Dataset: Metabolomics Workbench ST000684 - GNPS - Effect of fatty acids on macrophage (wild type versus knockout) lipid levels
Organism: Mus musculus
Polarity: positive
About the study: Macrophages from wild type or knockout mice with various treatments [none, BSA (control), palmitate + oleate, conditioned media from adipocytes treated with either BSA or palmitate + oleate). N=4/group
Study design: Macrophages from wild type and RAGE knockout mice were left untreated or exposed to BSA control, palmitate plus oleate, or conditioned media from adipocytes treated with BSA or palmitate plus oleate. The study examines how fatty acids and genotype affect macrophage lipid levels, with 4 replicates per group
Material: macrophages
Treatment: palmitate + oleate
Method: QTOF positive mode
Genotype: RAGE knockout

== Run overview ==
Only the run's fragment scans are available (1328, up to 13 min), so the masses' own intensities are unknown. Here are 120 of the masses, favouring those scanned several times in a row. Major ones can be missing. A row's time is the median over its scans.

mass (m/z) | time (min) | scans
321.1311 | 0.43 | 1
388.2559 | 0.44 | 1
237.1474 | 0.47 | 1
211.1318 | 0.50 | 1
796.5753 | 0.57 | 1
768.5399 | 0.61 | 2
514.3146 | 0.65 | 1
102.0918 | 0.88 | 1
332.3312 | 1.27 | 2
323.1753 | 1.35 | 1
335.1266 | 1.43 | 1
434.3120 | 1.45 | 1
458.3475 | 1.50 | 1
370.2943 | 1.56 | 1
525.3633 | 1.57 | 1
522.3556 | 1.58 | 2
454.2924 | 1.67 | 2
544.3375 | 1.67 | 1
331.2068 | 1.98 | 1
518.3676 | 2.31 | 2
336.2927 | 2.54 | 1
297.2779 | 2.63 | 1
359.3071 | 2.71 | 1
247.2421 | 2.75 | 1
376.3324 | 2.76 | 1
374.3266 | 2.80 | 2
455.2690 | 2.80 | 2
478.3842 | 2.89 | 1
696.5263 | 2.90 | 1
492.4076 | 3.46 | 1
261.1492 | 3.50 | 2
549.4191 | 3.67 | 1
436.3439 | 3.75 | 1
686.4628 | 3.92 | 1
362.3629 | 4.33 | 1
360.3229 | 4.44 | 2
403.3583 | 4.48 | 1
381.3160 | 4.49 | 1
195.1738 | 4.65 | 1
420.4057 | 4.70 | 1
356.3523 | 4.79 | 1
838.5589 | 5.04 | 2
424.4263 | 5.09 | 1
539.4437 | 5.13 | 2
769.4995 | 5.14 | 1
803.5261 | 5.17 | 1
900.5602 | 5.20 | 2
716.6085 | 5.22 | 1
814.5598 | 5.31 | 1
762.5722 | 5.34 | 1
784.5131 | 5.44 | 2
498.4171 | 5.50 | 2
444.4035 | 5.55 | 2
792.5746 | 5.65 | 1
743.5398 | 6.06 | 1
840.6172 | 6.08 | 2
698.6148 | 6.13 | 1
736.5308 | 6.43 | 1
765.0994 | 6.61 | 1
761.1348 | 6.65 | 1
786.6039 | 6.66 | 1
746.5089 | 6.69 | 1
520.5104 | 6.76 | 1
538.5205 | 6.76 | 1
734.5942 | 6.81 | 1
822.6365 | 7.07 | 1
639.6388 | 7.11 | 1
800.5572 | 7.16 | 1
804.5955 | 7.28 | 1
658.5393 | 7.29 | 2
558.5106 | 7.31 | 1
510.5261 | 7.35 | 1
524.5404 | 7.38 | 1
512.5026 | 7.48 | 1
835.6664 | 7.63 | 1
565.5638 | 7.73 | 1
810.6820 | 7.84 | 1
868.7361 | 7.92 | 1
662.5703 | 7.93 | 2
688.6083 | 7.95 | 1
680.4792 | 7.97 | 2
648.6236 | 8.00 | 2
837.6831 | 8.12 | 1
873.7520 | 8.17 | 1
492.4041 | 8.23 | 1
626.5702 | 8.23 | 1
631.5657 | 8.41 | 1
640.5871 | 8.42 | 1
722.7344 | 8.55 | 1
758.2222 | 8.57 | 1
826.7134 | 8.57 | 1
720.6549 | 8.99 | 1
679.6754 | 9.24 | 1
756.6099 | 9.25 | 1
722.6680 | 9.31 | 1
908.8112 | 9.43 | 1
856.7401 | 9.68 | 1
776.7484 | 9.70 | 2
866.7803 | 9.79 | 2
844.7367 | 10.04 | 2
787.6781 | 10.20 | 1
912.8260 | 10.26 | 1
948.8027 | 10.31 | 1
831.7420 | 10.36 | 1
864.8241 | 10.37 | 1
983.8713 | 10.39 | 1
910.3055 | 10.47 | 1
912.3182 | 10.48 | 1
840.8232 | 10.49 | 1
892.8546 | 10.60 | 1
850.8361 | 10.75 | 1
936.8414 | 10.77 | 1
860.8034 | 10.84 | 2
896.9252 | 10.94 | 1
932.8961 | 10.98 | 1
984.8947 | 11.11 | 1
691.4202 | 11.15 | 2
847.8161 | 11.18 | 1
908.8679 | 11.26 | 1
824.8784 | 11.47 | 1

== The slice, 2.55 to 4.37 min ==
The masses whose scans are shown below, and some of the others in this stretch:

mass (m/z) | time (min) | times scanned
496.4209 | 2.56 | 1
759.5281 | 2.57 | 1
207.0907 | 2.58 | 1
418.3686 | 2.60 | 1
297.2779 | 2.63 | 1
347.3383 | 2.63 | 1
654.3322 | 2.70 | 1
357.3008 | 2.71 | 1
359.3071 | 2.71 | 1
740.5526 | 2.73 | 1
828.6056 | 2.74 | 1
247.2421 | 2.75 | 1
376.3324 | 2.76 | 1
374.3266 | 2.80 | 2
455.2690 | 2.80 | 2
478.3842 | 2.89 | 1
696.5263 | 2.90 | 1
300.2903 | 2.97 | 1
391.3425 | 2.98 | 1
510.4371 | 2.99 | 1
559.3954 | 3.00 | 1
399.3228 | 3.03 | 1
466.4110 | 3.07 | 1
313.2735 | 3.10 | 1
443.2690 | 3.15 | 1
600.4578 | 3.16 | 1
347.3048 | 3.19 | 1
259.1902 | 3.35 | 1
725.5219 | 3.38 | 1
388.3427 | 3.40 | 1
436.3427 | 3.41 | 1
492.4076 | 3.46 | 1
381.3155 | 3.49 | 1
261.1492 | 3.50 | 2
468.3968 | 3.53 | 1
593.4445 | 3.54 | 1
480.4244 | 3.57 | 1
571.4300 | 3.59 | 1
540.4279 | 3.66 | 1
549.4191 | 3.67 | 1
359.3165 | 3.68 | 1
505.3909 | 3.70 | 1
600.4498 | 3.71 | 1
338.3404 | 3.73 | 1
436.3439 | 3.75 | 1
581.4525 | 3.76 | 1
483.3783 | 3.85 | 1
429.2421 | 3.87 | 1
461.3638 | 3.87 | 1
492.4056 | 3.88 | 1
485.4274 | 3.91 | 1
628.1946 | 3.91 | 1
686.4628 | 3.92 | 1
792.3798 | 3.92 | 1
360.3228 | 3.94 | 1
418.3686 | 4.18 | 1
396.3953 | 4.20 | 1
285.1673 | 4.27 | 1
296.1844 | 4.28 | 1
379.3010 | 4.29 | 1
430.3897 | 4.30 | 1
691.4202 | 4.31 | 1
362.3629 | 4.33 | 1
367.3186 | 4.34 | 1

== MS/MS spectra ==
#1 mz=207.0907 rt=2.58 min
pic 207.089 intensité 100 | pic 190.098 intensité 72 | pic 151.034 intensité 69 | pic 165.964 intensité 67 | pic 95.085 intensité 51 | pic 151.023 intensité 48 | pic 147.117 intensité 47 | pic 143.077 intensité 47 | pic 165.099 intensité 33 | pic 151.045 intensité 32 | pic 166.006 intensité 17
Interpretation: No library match. No confident formula. Low-mass fragments fit 95.085 C7H11+.

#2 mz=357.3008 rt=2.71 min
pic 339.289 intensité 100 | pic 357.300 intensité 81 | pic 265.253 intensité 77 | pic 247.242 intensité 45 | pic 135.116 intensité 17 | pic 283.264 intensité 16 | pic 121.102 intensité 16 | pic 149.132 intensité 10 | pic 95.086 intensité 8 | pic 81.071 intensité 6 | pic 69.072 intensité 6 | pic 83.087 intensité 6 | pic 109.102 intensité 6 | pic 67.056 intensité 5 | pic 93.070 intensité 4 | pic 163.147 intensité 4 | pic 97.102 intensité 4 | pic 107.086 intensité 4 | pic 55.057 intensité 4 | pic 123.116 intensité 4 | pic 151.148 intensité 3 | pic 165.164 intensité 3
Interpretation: The ion is C21H41O4+. Likely class: Glycerolipids.
Peak assignments:
81.071 C6H9+
93.070 C7H9+
95.086 C7H11+
97.102 C7H13+
109.102 C8H13+
121.102 C9H13+
135.116 C10H15+
149.132 C11H17+
163.147 C12H19+
247.242 C18H31+
265.253 C18H33O+ (C3H8O3 lost)
283.264 C18H35O2+ (C3H6O2 lost)
339.289 C21H39O3+ (H2O lost)
357.300 C21H41O4+ precursor

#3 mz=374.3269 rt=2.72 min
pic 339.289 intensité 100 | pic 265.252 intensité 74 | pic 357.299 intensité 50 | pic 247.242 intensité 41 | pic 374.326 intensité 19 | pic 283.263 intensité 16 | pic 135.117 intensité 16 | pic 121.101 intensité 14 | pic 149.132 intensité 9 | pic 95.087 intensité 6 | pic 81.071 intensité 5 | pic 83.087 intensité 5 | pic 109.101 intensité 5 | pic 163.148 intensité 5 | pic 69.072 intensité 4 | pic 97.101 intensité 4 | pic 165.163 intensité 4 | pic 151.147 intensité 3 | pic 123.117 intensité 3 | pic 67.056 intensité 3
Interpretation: The ion is C21H44NO4+. Likely class: Glycerolipids.
Peak assignments:
83.087 C6H11+
95.087 C7H11+
109.101 C8H13+
121.101 C9H13+
135.117 C10H15+
149.132 C11H17+
163.148 C12H19+
247.242 C18H31+
265.252 C18H33O+
283.263 C18H35O2+ (C3H9NO2 lost)
339.289 C21H39O3+ (H2O + NH3 lost)
357.299 C21H41O4+ (NH3 lost)
374.326 C21H44NO4+ precursor

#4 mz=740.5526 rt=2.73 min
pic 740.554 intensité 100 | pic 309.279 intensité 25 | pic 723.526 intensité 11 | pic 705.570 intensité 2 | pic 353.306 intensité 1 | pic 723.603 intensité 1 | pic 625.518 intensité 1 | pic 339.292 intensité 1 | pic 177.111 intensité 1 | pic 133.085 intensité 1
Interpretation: C38H78NO12+; most likely C38H74O12 as [M+NH4]+. No structure assigned. Likely class: Fatty Acyls.
Peak assignments:
309.279 C20H37O2+
353.306 C22H41O3+
723.526 C38H75O12+ (NH3 lost)
740.554 C38H78NO12+ precursor
Possible structures for C38H74O12 [M+NH4]+ (probability):
CCCCCCCCC=CCCCCCCCC(=O)OCCOCCOCCOCCOCCOCCOCCOCCOCCOCCO (in silico), p=0.19
not listed, p=0.81

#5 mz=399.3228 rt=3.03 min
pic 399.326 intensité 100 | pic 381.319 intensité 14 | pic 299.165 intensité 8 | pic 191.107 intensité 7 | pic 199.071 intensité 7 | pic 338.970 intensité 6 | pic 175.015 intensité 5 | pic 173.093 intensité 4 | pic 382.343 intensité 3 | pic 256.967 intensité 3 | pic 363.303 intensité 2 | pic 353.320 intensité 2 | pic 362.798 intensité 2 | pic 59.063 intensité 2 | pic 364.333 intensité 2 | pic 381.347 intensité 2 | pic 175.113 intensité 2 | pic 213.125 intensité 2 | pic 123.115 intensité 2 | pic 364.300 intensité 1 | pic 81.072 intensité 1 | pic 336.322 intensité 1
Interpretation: Best ion formula, uncertain: C27H43O2+. This scan alone may not settle the call.

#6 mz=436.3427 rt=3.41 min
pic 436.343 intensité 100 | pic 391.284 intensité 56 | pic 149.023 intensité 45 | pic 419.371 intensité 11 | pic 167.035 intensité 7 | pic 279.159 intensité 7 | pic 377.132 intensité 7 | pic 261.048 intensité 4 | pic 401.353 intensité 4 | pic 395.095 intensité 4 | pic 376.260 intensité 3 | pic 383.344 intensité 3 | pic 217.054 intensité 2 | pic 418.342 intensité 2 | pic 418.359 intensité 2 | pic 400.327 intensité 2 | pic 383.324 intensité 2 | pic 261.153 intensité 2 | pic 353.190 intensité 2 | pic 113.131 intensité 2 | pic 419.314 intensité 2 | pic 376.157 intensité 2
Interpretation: C26H46NO4+; most likely C26H42O4 as [M+NH4]+. No structure assigned. Likely class: Benzene and substituted derivatives.
Peak assignments:
149.023 C8H5O3+
167.035 C8H7O4+
279.159 C16H23O4+
391.284 C24H39O4+ (C2H7N lost)
436.343 C26H46NO4+ precursor

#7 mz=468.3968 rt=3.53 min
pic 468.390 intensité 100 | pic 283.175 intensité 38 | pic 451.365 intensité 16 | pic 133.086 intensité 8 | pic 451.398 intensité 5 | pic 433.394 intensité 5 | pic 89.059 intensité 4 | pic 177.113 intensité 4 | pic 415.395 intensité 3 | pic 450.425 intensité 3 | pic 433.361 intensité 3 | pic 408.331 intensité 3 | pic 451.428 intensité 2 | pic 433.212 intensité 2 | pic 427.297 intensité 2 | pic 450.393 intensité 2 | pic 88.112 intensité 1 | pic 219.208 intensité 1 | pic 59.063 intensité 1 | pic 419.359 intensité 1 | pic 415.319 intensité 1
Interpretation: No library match. No confident formula. Low-mass fragments fit 133.086 C6H13O3+, 89.059 C4H9O2+. Commonly read as 133.086 (polyethylene glycol unit), though other structures fit.

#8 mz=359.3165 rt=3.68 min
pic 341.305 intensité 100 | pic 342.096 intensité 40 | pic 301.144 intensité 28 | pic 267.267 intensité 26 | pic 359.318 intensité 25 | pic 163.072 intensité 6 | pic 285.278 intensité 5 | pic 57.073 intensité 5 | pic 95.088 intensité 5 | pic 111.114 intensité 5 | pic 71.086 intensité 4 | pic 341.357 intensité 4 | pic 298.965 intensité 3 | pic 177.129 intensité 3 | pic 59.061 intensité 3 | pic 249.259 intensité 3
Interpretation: Probably MG 18:0, C21H42O4, as [M+H]+. This scan alone may not settle the call.
Peak assignments:
71.086 C5H11+
267.267 C18H35O+ (C3H8O3 lost)
285.278 C18H37O2+ (C3H6O2 lost)
341.305 C21H41O3+ (H2O lost)
359.318 C21H43O4+ precursor

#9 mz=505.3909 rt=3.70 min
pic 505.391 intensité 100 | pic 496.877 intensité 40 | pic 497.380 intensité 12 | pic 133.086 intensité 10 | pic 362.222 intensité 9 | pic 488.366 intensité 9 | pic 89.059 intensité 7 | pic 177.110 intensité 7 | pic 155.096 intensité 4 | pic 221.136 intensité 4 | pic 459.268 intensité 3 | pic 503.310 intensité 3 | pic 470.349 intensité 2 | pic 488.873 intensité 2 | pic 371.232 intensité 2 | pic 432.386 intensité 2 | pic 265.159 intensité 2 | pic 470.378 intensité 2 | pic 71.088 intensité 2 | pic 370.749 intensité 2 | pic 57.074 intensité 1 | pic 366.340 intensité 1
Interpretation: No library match. No confident formula. Neutral losses: NH3 to 488.366. Low-mass fragments fit 89.059 C4H9O2+. Commonly read as 89.059 (polyethylene glycol unit), though other structures fit.

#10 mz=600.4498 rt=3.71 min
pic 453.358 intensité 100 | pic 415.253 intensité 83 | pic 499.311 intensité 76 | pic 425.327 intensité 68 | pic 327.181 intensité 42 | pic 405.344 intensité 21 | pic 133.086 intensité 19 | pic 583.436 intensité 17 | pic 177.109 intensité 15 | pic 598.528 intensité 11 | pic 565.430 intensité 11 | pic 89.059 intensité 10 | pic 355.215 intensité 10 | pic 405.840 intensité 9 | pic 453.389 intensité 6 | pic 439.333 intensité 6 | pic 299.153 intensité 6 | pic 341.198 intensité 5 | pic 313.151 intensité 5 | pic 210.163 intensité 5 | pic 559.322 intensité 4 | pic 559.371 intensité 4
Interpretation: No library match. No confident formula. Low-mass fragments fit 133.086 C6H13O3+, 89.059 C4H9O2+. Commonly read as 133.086 (polyethylene glycol unit), though other structures fit.

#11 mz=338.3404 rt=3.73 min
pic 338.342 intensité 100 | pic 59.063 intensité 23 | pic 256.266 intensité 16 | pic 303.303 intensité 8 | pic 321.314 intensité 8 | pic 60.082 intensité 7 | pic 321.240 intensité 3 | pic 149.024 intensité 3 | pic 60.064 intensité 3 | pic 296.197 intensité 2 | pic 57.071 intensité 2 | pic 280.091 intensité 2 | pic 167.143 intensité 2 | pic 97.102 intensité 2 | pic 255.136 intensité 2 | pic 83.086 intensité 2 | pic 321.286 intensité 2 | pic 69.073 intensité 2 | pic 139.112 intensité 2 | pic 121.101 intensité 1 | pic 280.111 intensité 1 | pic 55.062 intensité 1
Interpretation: The ion is C22H44NO+.

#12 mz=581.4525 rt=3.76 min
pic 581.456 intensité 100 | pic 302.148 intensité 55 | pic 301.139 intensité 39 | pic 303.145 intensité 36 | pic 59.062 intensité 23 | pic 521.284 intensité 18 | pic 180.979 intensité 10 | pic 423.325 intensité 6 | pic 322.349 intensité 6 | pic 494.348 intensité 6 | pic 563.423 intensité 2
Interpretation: Best ion formula, uncertain: C36H62NaO4+. Another ion of the same compound would help confirm this.

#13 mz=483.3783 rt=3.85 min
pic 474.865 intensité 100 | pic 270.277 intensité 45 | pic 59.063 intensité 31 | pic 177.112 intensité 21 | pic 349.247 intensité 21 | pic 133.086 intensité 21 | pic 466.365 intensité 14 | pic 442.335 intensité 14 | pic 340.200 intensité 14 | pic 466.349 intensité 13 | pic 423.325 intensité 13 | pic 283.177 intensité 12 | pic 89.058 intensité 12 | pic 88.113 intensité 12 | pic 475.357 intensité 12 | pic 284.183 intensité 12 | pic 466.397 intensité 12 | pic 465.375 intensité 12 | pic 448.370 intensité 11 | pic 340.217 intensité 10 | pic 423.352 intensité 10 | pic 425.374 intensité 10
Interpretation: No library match. No confident formula. Low-mass fragments fit 133.086 C6H13O3+, 88.113 C5H14N+. Commonly read as 133.086 (polyethylene glycol unit), though other structures fit.

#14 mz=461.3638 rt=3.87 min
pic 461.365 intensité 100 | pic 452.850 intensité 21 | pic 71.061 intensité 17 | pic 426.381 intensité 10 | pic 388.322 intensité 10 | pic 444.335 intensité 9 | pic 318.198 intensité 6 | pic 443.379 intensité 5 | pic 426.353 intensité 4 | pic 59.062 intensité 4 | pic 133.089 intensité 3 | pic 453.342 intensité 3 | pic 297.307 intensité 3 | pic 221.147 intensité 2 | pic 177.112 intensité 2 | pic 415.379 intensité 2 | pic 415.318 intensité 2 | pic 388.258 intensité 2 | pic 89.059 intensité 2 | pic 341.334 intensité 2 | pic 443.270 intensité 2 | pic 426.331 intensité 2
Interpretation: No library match. No confident formula. Neutral losses: NH3 to 444.335. Low-mass fragments fit 89.059 C4H9O2+, 71.061 C3H7N2+.

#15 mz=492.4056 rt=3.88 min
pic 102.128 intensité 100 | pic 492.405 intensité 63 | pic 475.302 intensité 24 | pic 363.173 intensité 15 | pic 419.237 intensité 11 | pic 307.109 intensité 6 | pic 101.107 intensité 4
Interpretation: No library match. Tentative formulas, best first: C30H54NO4+ 0.35. Low-mass fragments fit 102.128 C6H16N+.

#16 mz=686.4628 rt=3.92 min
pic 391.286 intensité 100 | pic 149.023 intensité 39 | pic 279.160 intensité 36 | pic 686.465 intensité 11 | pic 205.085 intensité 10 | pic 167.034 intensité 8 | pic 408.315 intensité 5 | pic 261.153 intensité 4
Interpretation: Best ion formula, uncertain: C40H64NO8+. Another ion of the same compound would help confirm this.
Peak assignments:
149.023 C8H5O3+
167.034 C8H7O4+
205.085 C12H13O3+
279.160 C16H23O4+
391.286 C24H39O4+
686.465 C40H64NO8+ precursor

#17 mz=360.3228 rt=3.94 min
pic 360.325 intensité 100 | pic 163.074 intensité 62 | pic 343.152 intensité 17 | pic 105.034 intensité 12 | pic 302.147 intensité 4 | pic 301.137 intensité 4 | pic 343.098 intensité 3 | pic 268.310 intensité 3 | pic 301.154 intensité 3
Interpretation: Best ion formula, uncertain: C22H43NNaO+. Another ion of the same compound would help confirm this.

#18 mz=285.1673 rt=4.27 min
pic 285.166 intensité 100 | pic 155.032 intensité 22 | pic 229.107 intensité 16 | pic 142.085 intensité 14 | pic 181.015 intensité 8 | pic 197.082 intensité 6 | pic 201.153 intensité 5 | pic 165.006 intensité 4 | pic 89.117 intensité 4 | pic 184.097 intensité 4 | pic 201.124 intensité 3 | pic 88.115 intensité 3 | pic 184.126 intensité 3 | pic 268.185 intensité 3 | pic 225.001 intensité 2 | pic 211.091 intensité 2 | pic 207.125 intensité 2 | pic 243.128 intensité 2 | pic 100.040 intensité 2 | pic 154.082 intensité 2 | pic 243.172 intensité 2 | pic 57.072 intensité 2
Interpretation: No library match. No confident formula.

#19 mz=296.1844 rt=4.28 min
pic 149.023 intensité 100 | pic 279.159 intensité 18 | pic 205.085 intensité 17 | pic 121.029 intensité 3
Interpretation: [M+NH4]+ of C16H22O4; probably Dibutyl phthalate, CCCCOC(=O)c1ccccc1C(=O)OCCCC or a near isomer. Likely class: Benzene and substituted derivatives.
Peak assignments:
149.023 C8H5O3+
279.159 C16H23O4+ (NH3 lost)
Possible structures for C16H22O4 [M+NH4]+ (probability):
Dibutyl phthalate, CCCCOC(=O)c1ccccc1C(=O)OCCCC, p=0.45
Diisobutyl phthalate, CC(C)COC(=O)c1ccccc1C(=O)OCC(C)C, p=0.03
not listed, p=0.52

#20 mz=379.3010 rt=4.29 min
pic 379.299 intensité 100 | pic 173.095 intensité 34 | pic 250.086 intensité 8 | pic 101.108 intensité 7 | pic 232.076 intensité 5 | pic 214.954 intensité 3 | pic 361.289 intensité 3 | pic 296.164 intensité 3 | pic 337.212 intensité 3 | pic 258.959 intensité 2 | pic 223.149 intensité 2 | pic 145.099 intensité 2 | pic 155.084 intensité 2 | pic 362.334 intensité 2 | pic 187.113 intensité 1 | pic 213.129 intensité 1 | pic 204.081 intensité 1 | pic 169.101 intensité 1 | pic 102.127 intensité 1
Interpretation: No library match. Tentative formulas, best first: C27H39O+ 0.76. Assuming C27H39O+: peaks explained: 361.289 C27H37+, 223.149 C17H19+, 173.095 C12H13O+.

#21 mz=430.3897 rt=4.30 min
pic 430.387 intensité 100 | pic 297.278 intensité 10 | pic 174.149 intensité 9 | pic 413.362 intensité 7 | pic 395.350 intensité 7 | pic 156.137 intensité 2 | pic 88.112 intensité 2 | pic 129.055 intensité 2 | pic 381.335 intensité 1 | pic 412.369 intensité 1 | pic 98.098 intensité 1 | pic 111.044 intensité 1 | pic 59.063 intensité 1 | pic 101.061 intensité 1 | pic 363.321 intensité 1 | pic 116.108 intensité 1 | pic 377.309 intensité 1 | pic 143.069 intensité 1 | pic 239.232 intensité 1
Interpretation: The ion is C25H52NO4+. Likely class: Fatty Acyls. This scan alone may not settle the call.
Peak assignments:
88.112 C5H14N+
101.061 C5H9O2+
111.044 C6H7O2+
129.055 C6H9O3+
143.069 C7H11O3+
156.137 C9H18NO+
174.149 C9H20NO2+
297.278 C19H37O2+
381.335 C24H45O3+
395.350 C25H47O3+ (H2O + NH3 lost)
413.362 C25H49O4+ (NH3 lost)
430.387 C25H52NO4+ precursor

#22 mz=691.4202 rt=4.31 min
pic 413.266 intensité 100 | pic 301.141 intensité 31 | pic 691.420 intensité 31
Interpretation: Best ion formula, uncertain: C40H60NaO8+. This scan alone may not settle the call.
Peak assignments:
301.141 C16H22NaO4+
691.420 C40H60NaO8+ precursor

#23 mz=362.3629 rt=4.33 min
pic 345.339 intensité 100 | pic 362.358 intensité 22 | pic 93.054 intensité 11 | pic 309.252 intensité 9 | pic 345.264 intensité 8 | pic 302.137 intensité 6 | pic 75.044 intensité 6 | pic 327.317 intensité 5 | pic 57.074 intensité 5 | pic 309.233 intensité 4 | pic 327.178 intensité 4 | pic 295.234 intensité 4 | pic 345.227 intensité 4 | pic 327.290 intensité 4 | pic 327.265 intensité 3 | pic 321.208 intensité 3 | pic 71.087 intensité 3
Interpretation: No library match. No confident formula. Low-mass fragments fit 93.054 C3H9O3+, 75.044 C3H7O2+.

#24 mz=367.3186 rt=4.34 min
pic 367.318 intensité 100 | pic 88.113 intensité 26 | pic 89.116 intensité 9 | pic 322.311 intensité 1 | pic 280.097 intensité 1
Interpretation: The ion is C21H44NaO3+. Another ion of the same compound would help confirm this.

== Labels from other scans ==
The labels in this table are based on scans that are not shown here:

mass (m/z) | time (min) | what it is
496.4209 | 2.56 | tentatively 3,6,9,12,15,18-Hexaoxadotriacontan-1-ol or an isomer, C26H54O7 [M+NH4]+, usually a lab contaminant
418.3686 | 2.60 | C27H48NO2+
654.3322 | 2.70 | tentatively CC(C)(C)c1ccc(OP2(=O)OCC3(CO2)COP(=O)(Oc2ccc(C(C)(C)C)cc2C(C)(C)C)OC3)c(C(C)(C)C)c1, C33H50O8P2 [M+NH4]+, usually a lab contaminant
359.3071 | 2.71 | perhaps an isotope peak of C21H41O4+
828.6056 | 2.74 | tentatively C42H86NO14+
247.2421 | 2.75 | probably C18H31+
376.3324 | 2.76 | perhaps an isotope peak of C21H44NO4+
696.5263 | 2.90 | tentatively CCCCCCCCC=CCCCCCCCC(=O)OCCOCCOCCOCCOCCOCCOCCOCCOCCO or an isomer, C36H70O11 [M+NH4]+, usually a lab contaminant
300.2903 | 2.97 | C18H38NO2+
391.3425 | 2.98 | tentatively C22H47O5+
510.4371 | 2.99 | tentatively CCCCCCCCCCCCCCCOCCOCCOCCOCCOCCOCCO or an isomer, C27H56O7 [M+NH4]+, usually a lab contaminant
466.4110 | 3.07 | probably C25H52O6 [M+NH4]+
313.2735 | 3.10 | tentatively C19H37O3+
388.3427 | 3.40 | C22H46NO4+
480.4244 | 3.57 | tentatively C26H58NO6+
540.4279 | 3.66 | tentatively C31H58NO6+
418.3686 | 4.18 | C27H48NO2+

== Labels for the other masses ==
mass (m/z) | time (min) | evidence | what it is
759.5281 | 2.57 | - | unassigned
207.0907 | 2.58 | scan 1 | unassigned
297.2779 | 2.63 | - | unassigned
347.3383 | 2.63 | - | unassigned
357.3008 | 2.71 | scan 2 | C21H41O4+
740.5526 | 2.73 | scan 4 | probably C38H74O12 [M+NH4]+
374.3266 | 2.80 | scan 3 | C21H44NO4+
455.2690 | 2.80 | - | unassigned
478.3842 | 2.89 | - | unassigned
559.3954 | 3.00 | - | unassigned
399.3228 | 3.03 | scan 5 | tentatively C27H43O2+
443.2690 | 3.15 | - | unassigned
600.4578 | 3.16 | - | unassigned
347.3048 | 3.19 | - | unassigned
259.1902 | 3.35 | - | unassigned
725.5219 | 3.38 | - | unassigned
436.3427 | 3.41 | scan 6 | probably C26H42O4 [M+NH4]+
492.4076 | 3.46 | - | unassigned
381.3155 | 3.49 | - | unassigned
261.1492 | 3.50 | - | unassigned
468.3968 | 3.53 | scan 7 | unassigned
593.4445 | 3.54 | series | likely an ethoxylated polymer, one of a series with steps of C2H4O
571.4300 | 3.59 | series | likely an ethoxylated polymer, one of a series with steps of C2H4O
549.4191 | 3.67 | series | likely an ethoxylated polymer, one of a series with steps of C2H4O
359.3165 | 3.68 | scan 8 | likely MG 18:0, C21H42O4 [M+H]+
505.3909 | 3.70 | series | likely an ethoxylated polymer, one of a series with steps of C2H4O
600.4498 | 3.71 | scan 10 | unassigned
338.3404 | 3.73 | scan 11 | probably C22H44NO+
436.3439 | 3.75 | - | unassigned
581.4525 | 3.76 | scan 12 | tentatively C36H62NaO4+
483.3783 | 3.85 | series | likely an ethoxylated polymer, one of a series with steps of C2H4O
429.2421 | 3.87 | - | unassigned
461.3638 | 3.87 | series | likely an ethoxylated polymer, one of a series with steps of C2H4O
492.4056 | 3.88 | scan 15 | unassigned
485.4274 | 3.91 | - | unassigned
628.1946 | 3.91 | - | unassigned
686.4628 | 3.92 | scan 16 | tentatively C40H64NO8+
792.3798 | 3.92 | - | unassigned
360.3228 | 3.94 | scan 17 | tentatively C22H43NNaO+
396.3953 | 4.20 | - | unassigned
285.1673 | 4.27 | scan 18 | unassigned
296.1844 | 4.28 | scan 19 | likely Dibutyl phthalate or an isomer, C16H22O4 [M+NH4]+, usually a lab contaminant
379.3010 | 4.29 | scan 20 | unassigned
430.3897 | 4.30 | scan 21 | probably C25H52NO4+
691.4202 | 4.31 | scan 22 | tentatively C40H60NaO8+
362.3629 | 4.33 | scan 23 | unassigned
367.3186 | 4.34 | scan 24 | probably C21H44NaO3+